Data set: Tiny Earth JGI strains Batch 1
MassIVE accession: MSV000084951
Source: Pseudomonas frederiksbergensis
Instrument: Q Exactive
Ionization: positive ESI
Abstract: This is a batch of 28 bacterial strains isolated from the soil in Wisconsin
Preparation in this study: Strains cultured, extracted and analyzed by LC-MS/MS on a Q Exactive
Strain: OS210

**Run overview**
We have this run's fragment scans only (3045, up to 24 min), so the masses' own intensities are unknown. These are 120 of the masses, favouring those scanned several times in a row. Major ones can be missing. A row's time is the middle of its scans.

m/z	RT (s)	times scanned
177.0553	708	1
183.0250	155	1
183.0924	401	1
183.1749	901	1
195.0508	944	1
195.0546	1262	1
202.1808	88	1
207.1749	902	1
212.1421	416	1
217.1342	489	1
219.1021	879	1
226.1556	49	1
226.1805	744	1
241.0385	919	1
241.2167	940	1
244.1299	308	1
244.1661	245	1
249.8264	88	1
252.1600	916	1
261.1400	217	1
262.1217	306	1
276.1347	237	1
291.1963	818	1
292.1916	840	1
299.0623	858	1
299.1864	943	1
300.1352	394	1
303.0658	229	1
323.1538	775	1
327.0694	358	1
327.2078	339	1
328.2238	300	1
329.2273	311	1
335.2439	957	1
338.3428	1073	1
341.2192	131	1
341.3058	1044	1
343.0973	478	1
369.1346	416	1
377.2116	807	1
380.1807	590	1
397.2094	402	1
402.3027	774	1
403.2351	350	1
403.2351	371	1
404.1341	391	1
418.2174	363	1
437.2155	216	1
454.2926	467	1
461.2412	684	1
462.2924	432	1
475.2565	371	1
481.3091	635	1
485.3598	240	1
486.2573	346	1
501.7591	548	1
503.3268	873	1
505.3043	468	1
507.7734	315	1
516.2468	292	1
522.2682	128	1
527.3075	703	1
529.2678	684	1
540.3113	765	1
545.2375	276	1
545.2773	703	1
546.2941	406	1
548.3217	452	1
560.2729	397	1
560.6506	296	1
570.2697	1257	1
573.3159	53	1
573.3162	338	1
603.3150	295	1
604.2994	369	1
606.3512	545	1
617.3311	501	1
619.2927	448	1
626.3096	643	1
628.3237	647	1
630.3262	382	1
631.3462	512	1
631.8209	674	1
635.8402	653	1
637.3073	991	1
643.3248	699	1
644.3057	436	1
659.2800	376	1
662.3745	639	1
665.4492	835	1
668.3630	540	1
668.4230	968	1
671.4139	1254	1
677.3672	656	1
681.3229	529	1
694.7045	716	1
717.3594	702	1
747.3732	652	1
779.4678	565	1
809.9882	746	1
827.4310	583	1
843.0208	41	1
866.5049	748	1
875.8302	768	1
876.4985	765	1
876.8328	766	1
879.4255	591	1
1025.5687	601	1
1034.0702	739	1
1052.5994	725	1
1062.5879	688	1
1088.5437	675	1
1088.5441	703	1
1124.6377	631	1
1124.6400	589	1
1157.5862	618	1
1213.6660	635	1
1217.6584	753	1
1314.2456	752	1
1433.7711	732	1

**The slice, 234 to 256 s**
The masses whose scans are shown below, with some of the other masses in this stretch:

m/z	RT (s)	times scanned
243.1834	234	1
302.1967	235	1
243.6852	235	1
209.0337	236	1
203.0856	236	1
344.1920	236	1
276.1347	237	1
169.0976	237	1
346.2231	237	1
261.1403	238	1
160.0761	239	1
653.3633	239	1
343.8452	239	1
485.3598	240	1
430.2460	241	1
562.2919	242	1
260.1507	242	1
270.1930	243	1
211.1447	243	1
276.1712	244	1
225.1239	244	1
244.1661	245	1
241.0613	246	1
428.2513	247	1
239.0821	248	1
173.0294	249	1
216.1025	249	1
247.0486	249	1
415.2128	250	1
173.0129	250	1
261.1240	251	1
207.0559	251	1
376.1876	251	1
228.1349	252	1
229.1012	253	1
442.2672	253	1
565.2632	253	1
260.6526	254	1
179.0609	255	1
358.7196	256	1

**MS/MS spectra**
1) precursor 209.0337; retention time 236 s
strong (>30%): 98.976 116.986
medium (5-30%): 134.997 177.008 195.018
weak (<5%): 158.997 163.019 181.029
Probably not a sample metabolite as such: calcium adduct ion, CaC5H13O6+.

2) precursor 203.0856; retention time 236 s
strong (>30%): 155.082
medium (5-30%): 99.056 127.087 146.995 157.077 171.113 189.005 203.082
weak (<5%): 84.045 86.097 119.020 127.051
Likely formula C8H14N2O2S ([M+H]+, ion C8H15N2O2S+).
Assigned peaks: m/z 99.056 C4H7N2O+; m/z 127.087 C6H11N2O+ (C2H4OS lost); m/z 155.082 C7H11N2O2+ (CH4S lost); m/z 171.113 C8H15N2O2+ (S lost)
Ranked candidates for C8H14N2O2S [M+H]+: 3-methyl-6-(2-methylsulfanylethyl)piperazine-2,5-dione, CSCCC1NC(=O)C(C)NC1=O (in silico): 0.16; other: 0.84

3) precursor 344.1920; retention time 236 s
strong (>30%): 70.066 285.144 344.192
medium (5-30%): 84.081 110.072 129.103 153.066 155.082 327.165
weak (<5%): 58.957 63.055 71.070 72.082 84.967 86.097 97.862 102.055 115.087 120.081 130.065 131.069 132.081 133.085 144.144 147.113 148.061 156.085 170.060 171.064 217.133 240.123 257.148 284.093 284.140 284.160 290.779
Likely formula C17H22N6O2 ([M+H]+, ion C17H23N6O2+). What was isolated is the M+1 isotope of that ion.

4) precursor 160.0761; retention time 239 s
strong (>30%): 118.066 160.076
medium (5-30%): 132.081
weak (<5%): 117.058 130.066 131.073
[M+H]+ of Indole-3-acetaldehyde (C10H9NO); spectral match. O=CCc1c[nH]c2ccccc12 Stereochemistry is not determined. Compound class: Indoles and derivatives.
Assigned peaks: m/z 118.066 C8H8N+ (C2H2O lost); m/z 130.066 C9H8N+ indolylmethyl (quinolinium); m/z 132.081 C9H10N+ (CO lost); m/z 160.076 C10H10NO+ precursor

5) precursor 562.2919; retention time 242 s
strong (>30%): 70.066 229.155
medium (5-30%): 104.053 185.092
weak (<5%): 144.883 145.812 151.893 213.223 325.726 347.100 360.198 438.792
Likely formula C24H43N5O8S ([M+H]+, ion C24H44N5O8S+).
Assigned peaks: m/z 70.066 C4H8N+; m/z 104.053 C4H10NS+; m/z 185.092 C8H13N2O3+; m/z 213.223 C14H29O+; m/z 229.155 C11H21N2O3+
Ranked candidates for C24H43N5O8S [M+H]+: CSCCC(NC(=O)C(NC(=O)C(N)C(C)O)C(C)O)C(=O)N1CCCC1C(=O)NC(CC(C)C)C(=O)O (in silico): 0.07; CCC(C)C(NC(=O)C1CCCN1C(=O)C(CCSC)NC(=O)C(NC(=O)C(N)C(C)O)C(C)O)C(=O)O (in silico): 0.05; other: 0.88

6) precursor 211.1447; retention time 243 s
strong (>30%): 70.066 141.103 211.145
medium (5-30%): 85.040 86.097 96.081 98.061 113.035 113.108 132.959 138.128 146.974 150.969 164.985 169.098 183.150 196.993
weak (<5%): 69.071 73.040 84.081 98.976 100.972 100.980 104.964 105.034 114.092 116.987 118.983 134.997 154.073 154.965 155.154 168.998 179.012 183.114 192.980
Likely formula C11H18N2O2 ([M+H]+, ion C11H19N2O2+). Class: Carboxylic acids and derivatives.
Assigned peaks: m/z 69.071 C5H9+; m/z 70.066 C4H8N+; m/z 85.040 C3H5N2O+; m/z 86.097 C5H12N+; m/z 96.081 C6H10N+; m/z 98.061 C5H8NO+; m/z 113.035 C4H5N2O2+ (C7H14 lost); m/z 113.108 C6H13N2+ (C5H6O2 lost); m/z 114.092 C6H12NO+ (C5H7NO lost); m/z 138.128 C9H16N+ (C2H3NO2 lost); m/z 141.103 C7H13N2O+ (C4H6O lost); m/z 155.154 C9H19N2+ (C2O2 lost); m/z 169.098 C8H13N2O2+ (C3H6 lost); m/z 183.150 C10H19N2O+ (CO lost); m/z 211.145 C11H19N2O2+ precursor
Ranked candidates for C11H18N2O2 [M+H]+: Cyclo(proline-leucine), CC(C)CC1NC(=O)C2CCCN2C1=O: 0.22; other: 0.78

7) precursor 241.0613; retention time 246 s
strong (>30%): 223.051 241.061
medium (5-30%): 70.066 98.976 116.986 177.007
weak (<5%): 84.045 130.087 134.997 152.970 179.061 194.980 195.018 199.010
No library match. Ranked ion formulas (unconfirmed): C13H9N2O3+, score 0.96. The first would be C13H8N2O3 as [M+H]+. Losses from the precursor: H2O to 223.051.

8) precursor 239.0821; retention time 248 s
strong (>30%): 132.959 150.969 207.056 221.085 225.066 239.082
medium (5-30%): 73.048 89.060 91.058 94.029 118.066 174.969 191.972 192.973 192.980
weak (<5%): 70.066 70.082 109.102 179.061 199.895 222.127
Likely formula C14H10N2O2 ([M+H]+, ion C14H11N2O2+).

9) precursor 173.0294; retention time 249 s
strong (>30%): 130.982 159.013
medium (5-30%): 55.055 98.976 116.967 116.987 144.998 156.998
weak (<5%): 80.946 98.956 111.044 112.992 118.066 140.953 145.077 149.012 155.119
Probably not a sample metabolite as such: magnesium adduct ion, MgC4H6N4ONa+.

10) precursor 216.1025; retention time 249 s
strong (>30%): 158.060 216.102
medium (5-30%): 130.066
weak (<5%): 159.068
Likely formula C13H13NO2 ([M+H]+, ion C13H14NO2+).
Assigned peaks: m/z 130.066 C9H8N+ (C4H6O2 lost); m/z 158.060 C10H8NO+ (C3H6O lost); m/z 216.102 C13H14NO2+ precursor

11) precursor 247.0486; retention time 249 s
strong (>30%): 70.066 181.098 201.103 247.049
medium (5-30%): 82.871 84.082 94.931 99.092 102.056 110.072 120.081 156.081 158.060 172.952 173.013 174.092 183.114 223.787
Composition C13H8N2NaO2+; not identified further. This ion alone may not settle the call.

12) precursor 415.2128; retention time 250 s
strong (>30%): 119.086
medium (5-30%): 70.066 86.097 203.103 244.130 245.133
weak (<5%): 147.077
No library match. No formula scored well. Fragments with one fitting formula: 119.086 C9H11+, 86.097 C5H12N+.

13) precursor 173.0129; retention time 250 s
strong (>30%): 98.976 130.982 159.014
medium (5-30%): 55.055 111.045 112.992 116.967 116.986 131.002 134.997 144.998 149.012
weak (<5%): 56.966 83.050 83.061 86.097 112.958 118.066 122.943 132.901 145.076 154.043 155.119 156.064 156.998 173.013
Probably not a sample metabolite as such: calcium adduct ion, CaC5H9O4+.

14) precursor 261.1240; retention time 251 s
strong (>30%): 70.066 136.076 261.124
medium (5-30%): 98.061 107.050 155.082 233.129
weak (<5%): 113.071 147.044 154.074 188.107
Neutral formula C14H16N2O3 ([M+H]+); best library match cyclo(tyrosyl-prolyl), SMILES O=C1C(Cc2ccc(O)cc2)N=C(O)C2CCCN12.
Assigned peaks: m/z 70.066 C4H8N+ pyrrolinium (proline/pyrrolidine immonium); m/z 98.061 C5H8NO+; m/z 107.050 C7H7O+ hydroxybenzyl; m/z 113.071 C5H9N2O+; m/z 136.076 C8H10NO+ tyrosine immonium; m/z 147.044 C9H7O2+; m/z 155.082 C7H11N2O2+; m/z 188.107 C12H14NO+ (C2H3NO2 lost); m/z 233.129 C13H17N2O2+ (CO lost); m/z 261.124 C14H17N2O3+ precursor

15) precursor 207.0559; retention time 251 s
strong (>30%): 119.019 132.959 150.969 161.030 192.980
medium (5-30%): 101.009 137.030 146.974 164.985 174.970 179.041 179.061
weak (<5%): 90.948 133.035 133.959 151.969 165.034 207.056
Ion formula probably C13H7N2O+. Possibly formed in the source. Some main peaks are unassigned, so the spectrum may be mixed.

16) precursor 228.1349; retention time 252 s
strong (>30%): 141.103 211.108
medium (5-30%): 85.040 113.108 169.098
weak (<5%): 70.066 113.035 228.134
Likely formula C10H17N3O3 ([M+H]+, ion C10H18N3O3+).
Assigned peaks: m/z 85.040 C3H5N2O+; m/z 113.108 C6H13N2+; m/z 141.103 C7H13N2O+ (C3H5NO2 lost); m/z 169.098 C8H13N2O2+ (C2H5NO lost); m/z 211.108 C10H15N2O3+ (NH3 lost); m/z 228.134 C10H18N3O3+ precursor
Ranked candidates for C10H17N3O3 [M+H]+: Cordycedipeptide A, CCC(C)C1NC(=O)C(CC(N)=O)NC1=O: 0.39; CC(C)CC1NC(=O)C(CC(N)=O)NC1=O: 0.20; other: 0.41

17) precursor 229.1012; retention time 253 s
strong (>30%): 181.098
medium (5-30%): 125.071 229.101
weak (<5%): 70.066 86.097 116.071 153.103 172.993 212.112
Composition C10H17N2O2S+; not identified further.
Assigned peaks: m/z 70.066 C4H8N+; m/z 125.071 C6H9N2O+; m/z 153.103 C8H13N2O+ (C2H4OS lost); m/z 181.098 C9H13N2O2+ (CH4S lost); m/z 229.101 C10H17N2O2S+ precursor

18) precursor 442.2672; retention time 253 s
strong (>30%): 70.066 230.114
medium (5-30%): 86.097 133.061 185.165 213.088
Likely formula C20H35N5O6 ([M+H]+, ion C20H36N5O6+).
Assigned peaks: m/z 70.066 C4H8N+; m/z 86.097 C5H12N+; m/z 133.061 C4H9N2O3+; m/z 185.165 C10H21N2O+; m/z 213.088 C9H13N2O4+; m/z 230.114 C9H16N3O4+
Ranked candidates for C20H35N5O6 [M+H]+: CC(C)CC(N)C(=O)NC(C(=O)N1CCCC1C(=O)NC(CC(N)=O)C(=O)O)C(C)C (in silico): 0.07; CCC(C)C(N)C(=O)NC(C(=O)N1CCCC1C(=O)NC(CC(N)=O)C(=O)O)C(C)C (in silico): 0.04; other: 0.89

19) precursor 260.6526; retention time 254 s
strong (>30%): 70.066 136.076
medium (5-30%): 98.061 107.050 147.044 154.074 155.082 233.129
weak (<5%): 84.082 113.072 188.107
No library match. No formula scored well.

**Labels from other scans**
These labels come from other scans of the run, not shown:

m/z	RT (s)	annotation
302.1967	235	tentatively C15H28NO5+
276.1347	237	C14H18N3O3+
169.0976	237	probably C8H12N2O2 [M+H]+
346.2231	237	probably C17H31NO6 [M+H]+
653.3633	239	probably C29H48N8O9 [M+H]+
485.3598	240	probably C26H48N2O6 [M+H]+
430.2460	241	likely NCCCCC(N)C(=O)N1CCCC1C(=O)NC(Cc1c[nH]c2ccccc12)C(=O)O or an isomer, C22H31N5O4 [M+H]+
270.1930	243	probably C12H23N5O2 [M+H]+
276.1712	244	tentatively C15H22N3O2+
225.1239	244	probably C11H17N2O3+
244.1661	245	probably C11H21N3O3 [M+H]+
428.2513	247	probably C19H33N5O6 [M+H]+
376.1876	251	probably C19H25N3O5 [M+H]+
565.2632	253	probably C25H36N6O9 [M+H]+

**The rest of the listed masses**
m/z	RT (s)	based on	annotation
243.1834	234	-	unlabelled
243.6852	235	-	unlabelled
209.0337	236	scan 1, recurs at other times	probably a calcium adduct ion (perhaps background, or a peak's tail)
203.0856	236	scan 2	probably C8H14N2O2S [M+H]+
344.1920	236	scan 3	perhaps an isotope peak of C17H23N6O2+
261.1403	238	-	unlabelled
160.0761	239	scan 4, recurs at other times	putatively Indole-3-acetaldehyde, C10H9NO [M+H]+ (perhaps background, or a peak's tail)
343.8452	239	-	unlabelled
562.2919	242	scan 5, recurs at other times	probably C24H43N5O8S [M+H]+ (perhaps background, or a peak's tail)
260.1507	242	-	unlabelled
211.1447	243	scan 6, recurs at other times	probably C11H18N2O2 [M+H]+ (perhaps background, or a peak's tail)
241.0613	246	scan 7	unlabelled
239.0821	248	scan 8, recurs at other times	probably C14H10N2O2 [M+H]+ (perhaps background, or a peak's tail)
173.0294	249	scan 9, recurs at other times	probably a magnesium adduct ion (perhaps background, or a peak's tail)
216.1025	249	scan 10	probably C13H13NO2 [M+H]+
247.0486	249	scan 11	probably C13H8N2NaO2+
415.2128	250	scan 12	unlabelled
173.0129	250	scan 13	probably a calcium adduct ion
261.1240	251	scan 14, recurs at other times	putatively cyclo(tyrosyl-prolyl), C14H16N2O3 [M+H]+ (perhaps background, or a peak's tail)
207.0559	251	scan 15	tentatively C13H7N2O+ (the spectrum may be mixed)
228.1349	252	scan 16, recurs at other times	probably C10H17N3O3 [M+H]+ (perhaps background, or a peak's tail)
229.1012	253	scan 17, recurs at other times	C10H17N2O2S+ (perhaps background, or a peak's tail)
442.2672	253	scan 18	probably C20H35N5O6 [M+H]+
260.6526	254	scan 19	unlabelled
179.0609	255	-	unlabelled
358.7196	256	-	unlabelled